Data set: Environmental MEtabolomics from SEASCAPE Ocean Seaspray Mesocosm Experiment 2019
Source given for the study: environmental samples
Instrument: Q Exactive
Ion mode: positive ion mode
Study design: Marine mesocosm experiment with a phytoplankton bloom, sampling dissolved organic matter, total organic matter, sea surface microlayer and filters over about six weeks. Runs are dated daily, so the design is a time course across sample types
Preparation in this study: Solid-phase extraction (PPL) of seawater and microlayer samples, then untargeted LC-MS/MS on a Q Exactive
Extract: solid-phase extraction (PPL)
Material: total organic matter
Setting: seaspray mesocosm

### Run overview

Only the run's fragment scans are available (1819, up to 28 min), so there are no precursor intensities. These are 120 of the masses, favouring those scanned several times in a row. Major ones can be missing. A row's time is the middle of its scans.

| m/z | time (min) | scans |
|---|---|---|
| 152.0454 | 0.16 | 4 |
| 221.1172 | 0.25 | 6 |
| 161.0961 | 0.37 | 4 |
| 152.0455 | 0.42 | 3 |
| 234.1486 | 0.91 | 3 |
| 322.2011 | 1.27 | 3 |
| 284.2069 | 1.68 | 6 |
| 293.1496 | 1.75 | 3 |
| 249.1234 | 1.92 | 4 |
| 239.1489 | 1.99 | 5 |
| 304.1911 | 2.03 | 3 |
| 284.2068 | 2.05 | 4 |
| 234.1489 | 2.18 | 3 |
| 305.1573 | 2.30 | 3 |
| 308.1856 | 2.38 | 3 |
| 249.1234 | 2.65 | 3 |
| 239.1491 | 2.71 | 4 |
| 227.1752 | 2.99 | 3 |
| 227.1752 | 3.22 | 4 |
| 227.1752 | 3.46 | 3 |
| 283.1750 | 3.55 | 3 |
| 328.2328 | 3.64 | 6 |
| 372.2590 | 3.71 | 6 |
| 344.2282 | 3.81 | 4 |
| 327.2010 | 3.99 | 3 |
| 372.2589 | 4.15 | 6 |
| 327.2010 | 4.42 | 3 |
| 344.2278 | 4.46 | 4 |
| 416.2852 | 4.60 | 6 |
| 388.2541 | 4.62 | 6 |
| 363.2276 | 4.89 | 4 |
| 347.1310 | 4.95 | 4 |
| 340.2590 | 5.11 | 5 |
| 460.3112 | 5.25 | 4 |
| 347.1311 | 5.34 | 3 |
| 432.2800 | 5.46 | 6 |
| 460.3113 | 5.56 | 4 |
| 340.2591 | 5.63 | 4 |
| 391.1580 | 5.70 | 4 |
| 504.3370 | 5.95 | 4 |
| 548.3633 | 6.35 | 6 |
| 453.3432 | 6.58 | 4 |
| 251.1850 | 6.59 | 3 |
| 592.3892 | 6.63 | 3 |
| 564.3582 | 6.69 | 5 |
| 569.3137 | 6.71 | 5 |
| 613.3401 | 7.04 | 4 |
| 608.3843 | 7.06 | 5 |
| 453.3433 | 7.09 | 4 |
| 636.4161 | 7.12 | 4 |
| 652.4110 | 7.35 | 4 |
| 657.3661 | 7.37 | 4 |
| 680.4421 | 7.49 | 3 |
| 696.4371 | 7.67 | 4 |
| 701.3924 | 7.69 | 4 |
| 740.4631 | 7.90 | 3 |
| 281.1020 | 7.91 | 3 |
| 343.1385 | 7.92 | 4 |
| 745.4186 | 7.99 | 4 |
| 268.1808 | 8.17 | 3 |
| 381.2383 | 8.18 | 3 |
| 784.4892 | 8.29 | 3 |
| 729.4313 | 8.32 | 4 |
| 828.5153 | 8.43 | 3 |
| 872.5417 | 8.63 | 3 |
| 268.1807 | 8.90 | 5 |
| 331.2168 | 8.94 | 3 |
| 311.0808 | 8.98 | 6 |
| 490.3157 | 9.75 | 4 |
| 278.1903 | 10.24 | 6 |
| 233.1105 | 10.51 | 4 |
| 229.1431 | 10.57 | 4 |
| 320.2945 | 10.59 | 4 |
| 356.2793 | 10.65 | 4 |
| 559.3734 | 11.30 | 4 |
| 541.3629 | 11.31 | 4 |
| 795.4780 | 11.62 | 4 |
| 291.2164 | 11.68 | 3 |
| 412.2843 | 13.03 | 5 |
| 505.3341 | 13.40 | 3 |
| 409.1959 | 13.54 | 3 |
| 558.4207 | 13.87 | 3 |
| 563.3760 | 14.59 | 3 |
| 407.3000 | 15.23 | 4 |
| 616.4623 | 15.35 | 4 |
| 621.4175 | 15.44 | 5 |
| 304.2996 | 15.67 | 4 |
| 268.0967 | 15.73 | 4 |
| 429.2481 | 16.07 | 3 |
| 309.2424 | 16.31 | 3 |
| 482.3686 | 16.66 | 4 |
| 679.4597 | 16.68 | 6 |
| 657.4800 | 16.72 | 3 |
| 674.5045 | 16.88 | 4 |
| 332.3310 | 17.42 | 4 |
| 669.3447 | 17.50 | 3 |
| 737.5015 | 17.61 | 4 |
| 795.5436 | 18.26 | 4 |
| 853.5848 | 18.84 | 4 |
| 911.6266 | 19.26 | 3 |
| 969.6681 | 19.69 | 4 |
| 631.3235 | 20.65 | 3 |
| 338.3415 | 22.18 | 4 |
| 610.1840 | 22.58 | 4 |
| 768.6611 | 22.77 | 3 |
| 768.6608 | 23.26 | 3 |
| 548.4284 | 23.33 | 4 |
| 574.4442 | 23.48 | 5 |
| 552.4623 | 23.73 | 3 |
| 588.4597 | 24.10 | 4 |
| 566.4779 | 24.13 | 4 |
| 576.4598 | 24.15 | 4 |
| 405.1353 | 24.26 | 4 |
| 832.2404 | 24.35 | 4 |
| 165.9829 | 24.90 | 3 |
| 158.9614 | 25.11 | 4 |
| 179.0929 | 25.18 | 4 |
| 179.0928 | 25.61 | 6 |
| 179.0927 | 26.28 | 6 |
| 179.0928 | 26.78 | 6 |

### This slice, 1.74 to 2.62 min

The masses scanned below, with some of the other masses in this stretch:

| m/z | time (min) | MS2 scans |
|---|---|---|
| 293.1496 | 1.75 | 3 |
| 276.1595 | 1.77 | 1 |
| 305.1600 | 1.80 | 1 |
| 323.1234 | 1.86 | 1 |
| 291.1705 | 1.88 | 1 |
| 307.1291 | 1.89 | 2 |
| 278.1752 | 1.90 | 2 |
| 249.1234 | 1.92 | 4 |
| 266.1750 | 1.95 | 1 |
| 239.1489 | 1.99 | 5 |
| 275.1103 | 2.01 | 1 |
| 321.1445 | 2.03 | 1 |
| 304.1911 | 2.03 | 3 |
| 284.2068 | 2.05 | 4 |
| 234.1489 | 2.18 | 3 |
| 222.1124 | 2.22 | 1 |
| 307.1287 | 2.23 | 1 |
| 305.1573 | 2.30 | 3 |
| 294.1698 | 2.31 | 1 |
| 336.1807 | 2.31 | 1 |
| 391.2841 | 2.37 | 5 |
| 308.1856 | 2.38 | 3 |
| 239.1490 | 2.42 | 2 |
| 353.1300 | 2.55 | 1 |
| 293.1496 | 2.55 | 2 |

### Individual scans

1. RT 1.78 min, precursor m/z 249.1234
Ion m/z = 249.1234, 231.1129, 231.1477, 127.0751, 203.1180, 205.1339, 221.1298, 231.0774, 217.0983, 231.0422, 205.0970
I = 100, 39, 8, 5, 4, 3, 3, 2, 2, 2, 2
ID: Ion C13H17N2O3+, likely [M+H]+ of C13H16N2O3; structure open. Confidence 0.88.
Chance of each structure for C13H16N2O3 [M+H]+:
- Cc1c(N)c(O)c2c(C)c3n(c2c1O)CCC3O: 0.05
- Cc1c(CO)c2c(n1C)C(=O)C=C(N(C)C)C2=O: 0.05
- CC1=C(N2CC2)C(=O)C(CCO)=C(N2CC2)C1=O: 0.03
- something else: 0.87

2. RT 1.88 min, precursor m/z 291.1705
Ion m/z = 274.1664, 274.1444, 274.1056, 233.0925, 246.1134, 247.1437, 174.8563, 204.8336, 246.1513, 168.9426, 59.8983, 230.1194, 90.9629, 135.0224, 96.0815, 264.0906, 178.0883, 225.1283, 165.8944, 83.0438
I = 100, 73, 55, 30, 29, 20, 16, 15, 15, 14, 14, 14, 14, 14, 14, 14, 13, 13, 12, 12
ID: Composition C16H23N2O3+; not identified further.

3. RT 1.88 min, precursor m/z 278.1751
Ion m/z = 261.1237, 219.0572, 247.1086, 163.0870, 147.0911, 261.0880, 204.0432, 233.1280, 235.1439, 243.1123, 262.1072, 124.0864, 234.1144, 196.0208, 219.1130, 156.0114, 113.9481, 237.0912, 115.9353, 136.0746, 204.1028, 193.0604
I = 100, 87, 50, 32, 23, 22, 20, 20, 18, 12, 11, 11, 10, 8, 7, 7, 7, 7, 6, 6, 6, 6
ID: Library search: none. No formula scored well.

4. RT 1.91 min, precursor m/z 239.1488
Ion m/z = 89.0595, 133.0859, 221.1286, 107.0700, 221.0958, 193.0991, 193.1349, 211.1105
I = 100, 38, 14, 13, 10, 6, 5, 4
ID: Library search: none. Candidate ion formulas, none certain: C10H23O6+ 0.40. Small ions: 133.0859 C6H13O3+, 107.0700 C4H11O3+, 89.0595 C4H9O2+. Commonly read as 133.0859 (polyethylene glycol unit), 89.0595 (polyethylene glycol unit), though other structures fit.

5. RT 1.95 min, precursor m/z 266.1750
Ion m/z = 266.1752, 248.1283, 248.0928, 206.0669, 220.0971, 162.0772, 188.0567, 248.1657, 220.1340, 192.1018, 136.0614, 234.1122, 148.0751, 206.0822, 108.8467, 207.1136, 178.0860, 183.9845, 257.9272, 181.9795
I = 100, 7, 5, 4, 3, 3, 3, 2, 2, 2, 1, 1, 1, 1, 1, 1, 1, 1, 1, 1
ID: Ion C15H24NO3+, likely [M+H]+ of C15H23NO3; structure open.

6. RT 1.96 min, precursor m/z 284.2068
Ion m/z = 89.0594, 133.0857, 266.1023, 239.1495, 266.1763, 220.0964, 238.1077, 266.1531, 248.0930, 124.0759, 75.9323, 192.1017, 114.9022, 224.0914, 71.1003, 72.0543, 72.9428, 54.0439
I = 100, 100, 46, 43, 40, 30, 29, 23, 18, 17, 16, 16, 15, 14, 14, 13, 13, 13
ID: Ion C12H30NO6+, likely [M+NH4]+ of C12H26O6; structure open.

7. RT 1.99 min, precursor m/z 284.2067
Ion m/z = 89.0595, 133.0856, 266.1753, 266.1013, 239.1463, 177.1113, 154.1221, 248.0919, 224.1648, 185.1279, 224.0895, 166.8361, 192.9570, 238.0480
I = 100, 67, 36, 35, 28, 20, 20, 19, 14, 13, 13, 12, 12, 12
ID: Ion C12H30NO6+, likely [M+NH4]+ of C12H26O6; structure open.

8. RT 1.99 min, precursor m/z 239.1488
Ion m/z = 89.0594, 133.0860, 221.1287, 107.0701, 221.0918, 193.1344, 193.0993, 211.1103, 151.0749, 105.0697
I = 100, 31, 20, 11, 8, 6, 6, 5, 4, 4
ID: [M+H]+ of C10H22O6, probably pentaethylene glycol, OCCOCCOCCOCCOCCO. Confidence 0.75. Likely class: Organooxygen compounds.
Chance of each structure for C10H22O6 [M+H]+:
- pentaethylene glycol, OCCOCCOCCOCCOCCO: 0.75
- something else: 0.25

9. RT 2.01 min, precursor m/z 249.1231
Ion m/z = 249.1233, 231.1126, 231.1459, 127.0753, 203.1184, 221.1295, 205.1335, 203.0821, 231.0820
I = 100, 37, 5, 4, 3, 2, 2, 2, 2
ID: Ion C13H17N2O3+, likely [M+H]+ of C13H16N2O3; structure open. Confidence 0.89.
Chance of each structure for C13H16N2O3 [M+H]+:
- Cc1c(N)c(O)c2c(C)c3n(c2c1O)CCC3O: 0.05
- Cc1c(CO)c2c(n1C)C(=O)C=C(N(C)C)C2=O: 0.05
- CC1=C(N2CC2)C(=O)C(CCO)=C(N2CC2)C1=O: 0.03
- something else: 0.87

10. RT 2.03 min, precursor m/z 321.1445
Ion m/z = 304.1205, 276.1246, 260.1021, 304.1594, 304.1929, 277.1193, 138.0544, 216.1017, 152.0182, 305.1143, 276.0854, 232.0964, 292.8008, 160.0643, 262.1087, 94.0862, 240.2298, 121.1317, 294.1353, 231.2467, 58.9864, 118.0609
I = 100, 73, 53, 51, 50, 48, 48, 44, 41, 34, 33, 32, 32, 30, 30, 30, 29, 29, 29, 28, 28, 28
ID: Ion formula probably C16H21N2O5+.

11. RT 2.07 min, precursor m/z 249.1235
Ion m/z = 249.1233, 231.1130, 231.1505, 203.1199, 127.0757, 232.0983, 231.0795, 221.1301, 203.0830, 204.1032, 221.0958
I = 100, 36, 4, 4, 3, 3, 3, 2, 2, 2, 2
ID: Composition C13H17N2O3+; not identified further. A better scan would help confirm this. Confidence 0.96.

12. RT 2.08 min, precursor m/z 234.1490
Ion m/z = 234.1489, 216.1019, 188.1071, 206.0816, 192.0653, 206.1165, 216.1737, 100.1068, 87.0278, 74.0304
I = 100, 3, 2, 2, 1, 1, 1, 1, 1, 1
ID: Ion formula probably C14H20NO2+.

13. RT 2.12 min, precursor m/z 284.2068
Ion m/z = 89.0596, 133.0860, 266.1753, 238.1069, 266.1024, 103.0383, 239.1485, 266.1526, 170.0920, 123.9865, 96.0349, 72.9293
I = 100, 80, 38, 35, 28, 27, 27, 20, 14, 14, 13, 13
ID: Ion formula probably C12H30NO6+. Confidence 0.54.
Chance of each structure for C12H26O6 [M+NH4]+:
- 3,6,9,12,15-Pentaoxaheptadecan-1-ol, CCOCCOCCOCCOCCOCCO: 0.34
- something else: 0.66

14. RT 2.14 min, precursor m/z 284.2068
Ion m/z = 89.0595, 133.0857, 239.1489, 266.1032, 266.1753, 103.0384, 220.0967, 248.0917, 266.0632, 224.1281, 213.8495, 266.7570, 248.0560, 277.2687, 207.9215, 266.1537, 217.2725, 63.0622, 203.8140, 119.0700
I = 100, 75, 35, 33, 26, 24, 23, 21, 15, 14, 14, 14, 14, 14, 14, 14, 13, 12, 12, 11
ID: Composition C12H30NO6+; not identified further. A better scan would help confirm this.

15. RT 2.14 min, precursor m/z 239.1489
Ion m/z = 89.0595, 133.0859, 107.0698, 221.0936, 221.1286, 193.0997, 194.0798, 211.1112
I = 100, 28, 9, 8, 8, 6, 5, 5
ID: Tentatively pentaethylene glycol, OCCOCCOCCOCCOCCO or a related isomer (C10H22O6, [M+H]+). A better scan would help confirm this. Confidence 0.61.
Chance of each structure for C10H22O6 [M+H]+:
- pentaethylene glycol, OCCOCCOCCOCCOCCO: 0.42
- 2-[2-[1-[2-(2-hydroxyethoxy)ethoxy]ethoxy]ethoxy]ethanol, CC(OCCOCCO)OCCOCCO: 0.03
- something else: 0.55

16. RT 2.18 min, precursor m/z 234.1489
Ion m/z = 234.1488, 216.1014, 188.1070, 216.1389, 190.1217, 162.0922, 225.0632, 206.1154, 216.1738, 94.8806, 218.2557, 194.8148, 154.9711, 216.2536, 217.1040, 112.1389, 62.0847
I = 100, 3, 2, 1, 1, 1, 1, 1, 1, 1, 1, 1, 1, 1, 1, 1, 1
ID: Ion formula probably C14H20NO2+.

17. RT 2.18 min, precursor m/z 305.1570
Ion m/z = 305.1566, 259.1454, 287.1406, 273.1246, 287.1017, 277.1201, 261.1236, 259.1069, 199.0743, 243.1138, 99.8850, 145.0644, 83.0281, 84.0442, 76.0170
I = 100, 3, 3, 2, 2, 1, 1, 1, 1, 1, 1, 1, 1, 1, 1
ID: Composition C12H26NaO7+; not identified further. This ion alone may not settle the call.

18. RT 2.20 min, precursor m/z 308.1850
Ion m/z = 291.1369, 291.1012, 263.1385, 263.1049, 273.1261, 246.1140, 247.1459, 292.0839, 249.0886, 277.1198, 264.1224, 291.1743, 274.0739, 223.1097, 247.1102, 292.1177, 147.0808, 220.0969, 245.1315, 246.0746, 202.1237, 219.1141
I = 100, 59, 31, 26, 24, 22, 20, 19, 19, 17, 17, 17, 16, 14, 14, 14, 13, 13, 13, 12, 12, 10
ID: Reads as metal adduct ion. Confidence 0.80.

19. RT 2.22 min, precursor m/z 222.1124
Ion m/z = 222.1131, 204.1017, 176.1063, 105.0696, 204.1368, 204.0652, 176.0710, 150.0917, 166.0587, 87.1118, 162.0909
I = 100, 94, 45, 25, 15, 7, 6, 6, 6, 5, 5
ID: Ion C12H16NO3+, likely [M+H]+ of C12H15NO3; structure open. Confidence 0.88.

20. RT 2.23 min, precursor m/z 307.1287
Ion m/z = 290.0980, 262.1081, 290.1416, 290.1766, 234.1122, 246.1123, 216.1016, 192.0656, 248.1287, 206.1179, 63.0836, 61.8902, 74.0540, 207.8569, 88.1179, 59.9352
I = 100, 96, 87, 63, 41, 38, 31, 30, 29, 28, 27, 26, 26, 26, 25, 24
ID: Composition C15H19N2O5+; not identified further. A better scan would help confirm this.

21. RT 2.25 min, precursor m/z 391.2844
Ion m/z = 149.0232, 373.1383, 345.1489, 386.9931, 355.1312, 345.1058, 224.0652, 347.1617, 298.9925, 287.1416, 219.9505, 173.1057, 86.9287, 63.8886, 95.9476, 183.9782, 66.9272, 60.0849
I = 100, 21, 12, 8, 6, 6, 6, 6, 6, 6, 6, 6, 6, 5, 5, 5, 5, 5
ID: Ion formula probably C24H39O4+. Confidence 0.59. Likely class: Benzene and substituted derivatives.

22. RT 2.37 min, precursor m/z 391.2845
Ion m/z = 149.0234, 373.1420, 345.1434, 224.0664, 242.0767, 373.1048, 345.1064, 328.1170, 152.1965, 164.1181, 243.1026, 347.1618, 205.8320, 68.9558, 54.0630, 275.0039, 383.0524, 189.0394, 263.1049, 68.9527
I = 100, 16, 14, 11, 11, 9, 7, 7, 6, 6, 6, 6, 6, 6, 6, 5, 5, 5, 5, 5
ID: Tentatively Dioctyl Phthalate, CCCCCCCCOC(=O)c1ccccc1C(=O)OCCCCCCCC or a related isomer (C24H38O4, [M+H]+). Confidence 0.60.

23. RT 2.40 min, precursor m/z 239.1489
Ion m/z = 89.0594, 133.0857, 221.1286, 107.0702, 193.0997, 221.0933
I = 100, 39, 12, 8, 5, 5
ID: [M+H]+ of C10H22O6, probably pentaethylene glycol, OCCOCCOCCOCCOCCO. Confidence 0.81. Likely class: Organooxygen compounds.
Chance of each structure for C10H22O6 [M+H]+:
- pentaethylene glycol, OCCOCCOCCOCCOCCO: 0.81
- something else: 0.19

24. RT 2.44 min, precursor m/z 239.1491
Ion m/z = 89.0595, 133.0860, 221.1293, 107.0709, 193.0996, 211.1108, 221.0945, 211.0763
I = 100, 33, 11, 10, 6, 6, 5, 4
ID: [M+H]+ of C10H22O6, probably pentaethylene glycol, OCCOCCOCCOCCOCCO. Confidence 0.86. Likely class: Organooxygen compounds.
Chance of each structure for C10H22O6 [M+H]+:
- pentaethylene glycol, OCCOCCOCCOCCOCCO: 0.86
- something else: 0.14

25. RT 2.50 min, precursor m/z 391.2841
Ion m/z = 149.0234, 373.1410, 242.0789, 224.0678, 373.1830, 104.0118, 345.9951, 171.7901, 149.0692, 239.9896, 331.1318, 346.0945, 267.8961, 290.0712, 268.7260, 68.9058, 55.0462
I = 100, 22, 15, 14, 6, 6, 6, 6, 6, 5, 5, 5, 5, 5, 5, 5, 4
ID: Tentatively Dioctyl Phthalate, CCCCCCCCOC(=O)c1ccccc1C(=O)OCCCCCCCC or a related isomer (C24H38O4, [M+H]+). Confidence 0.60. Likely class: Benzene and substituted derivatives.
Chance of each structure for C24H38O4 [M+H]+:
- Dioctyl Phthalate, CCCCCCCCOC(=O)c1ccccc1C(=O)OCCCCCCCC: 0.06
- Diisooctyl phthalate, CC(C)CCCCCOC(=O)c1ccccc1C(=O)OCCCCCC(C)C: 0.05
- Di-n-2-propylpentylphthalate, CCCC(CCC)COC(=O)c1ccccc1C(=O)OCC(CCC)CCC: 0.04
- something else: 0.85

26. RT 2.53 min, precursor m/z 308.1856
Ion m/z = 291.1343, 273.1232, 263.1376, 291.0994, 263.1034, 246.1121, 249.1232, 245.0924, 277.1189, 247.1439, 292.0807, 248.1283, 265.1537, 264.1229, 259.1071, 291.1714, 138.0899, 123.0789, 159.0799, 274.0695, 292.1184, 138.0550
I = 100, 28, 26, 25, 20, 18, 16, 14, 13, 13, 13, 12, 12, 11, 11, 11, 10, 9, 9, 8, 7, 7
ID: Reads as metal adduct ion. Confidence 0.80.

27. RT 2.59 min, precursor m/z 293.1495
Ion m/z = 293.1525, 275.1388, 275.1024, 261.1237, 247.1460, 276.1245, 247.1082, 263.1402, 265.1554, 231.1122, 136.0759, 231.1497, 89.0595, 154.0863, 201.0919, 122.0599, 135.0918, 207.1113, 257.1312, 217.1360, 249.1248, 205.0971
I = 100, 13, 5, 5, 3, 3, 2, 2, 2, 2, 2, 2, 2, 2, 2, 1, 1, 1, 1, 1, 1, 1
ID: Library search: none. No formula scored well. Losses from the precursor: H2O to 275.1388, CO to 265.1554, CH4O to 261.1237, C2H6O to 247.1082. Small ions: 154.0863 C8H12NO2+, 136.0759 C8H10NO+, 135.0918 C8H11N2+, 122.0599 C7H8NO+, 89.0595 C4H9O2+. Commonly read as 136.0759 (tyrosine immonium), though other structures fit.

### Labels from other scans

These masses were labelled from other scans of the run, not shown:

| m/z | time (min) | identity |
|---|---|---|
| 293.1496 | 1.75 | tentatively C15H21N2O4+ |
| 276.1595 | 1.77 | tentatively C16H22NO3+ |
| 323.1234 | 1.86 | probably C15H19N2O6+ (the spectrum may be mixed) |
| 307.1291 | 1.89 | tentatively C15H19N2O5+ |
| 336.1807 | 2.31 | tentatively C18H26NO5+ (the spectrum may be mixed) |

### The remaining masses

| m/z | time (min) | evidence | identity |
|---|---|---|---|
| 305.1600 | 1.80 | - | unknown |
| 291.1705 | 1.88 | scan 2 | probably C16H23N2O3+ |
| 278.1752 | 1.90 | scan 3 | unknown |
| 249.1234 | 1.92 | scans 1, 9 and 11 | probably C13H16N2O3 [M+H]+ |
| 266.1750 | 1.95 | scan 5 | probably C15H23NO3 [M+H]+ |
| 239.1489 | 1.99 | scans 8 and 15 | likely pentaethylene glycol, C10H22O6 [M+H]+, usually a lab contaminant |
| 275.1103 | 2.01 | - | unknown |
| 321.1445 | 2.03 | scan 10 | tentatively C16H21N2O5+ |
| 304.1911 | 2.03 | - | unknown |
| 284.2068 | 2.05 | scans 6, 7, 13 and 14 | probably C12H26O6 [M+NH4]+, in a PEG-type series, so probably a contaminant |
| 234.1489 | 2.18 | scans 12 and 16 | tentatively C14H20NO2+ |
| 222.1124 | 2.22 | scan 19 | probably C12H15NO3 [M+H]+ |
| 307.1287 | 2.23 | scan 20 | probably C15H19N2O5+ |
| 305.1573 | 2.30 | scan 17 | probably C12H26NaO7+ |
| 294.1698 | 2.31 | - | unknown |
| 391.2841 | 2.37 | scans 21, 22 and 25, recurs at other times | tentatively Dioctyl Phthalate or an isomer, C24H38O4 [M+H]+, usually a lab contaminant (perhaps background, or a peak's tail) |
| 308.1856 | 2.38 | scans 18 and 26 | probably a metal adduct ion |
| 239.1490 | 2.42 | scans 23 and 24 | likely pentaethylene glycol, C10H22O6 [M+H]+, usually a lab contaminant |
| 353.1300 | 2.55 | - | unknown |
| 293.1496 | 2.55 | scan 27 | unknown |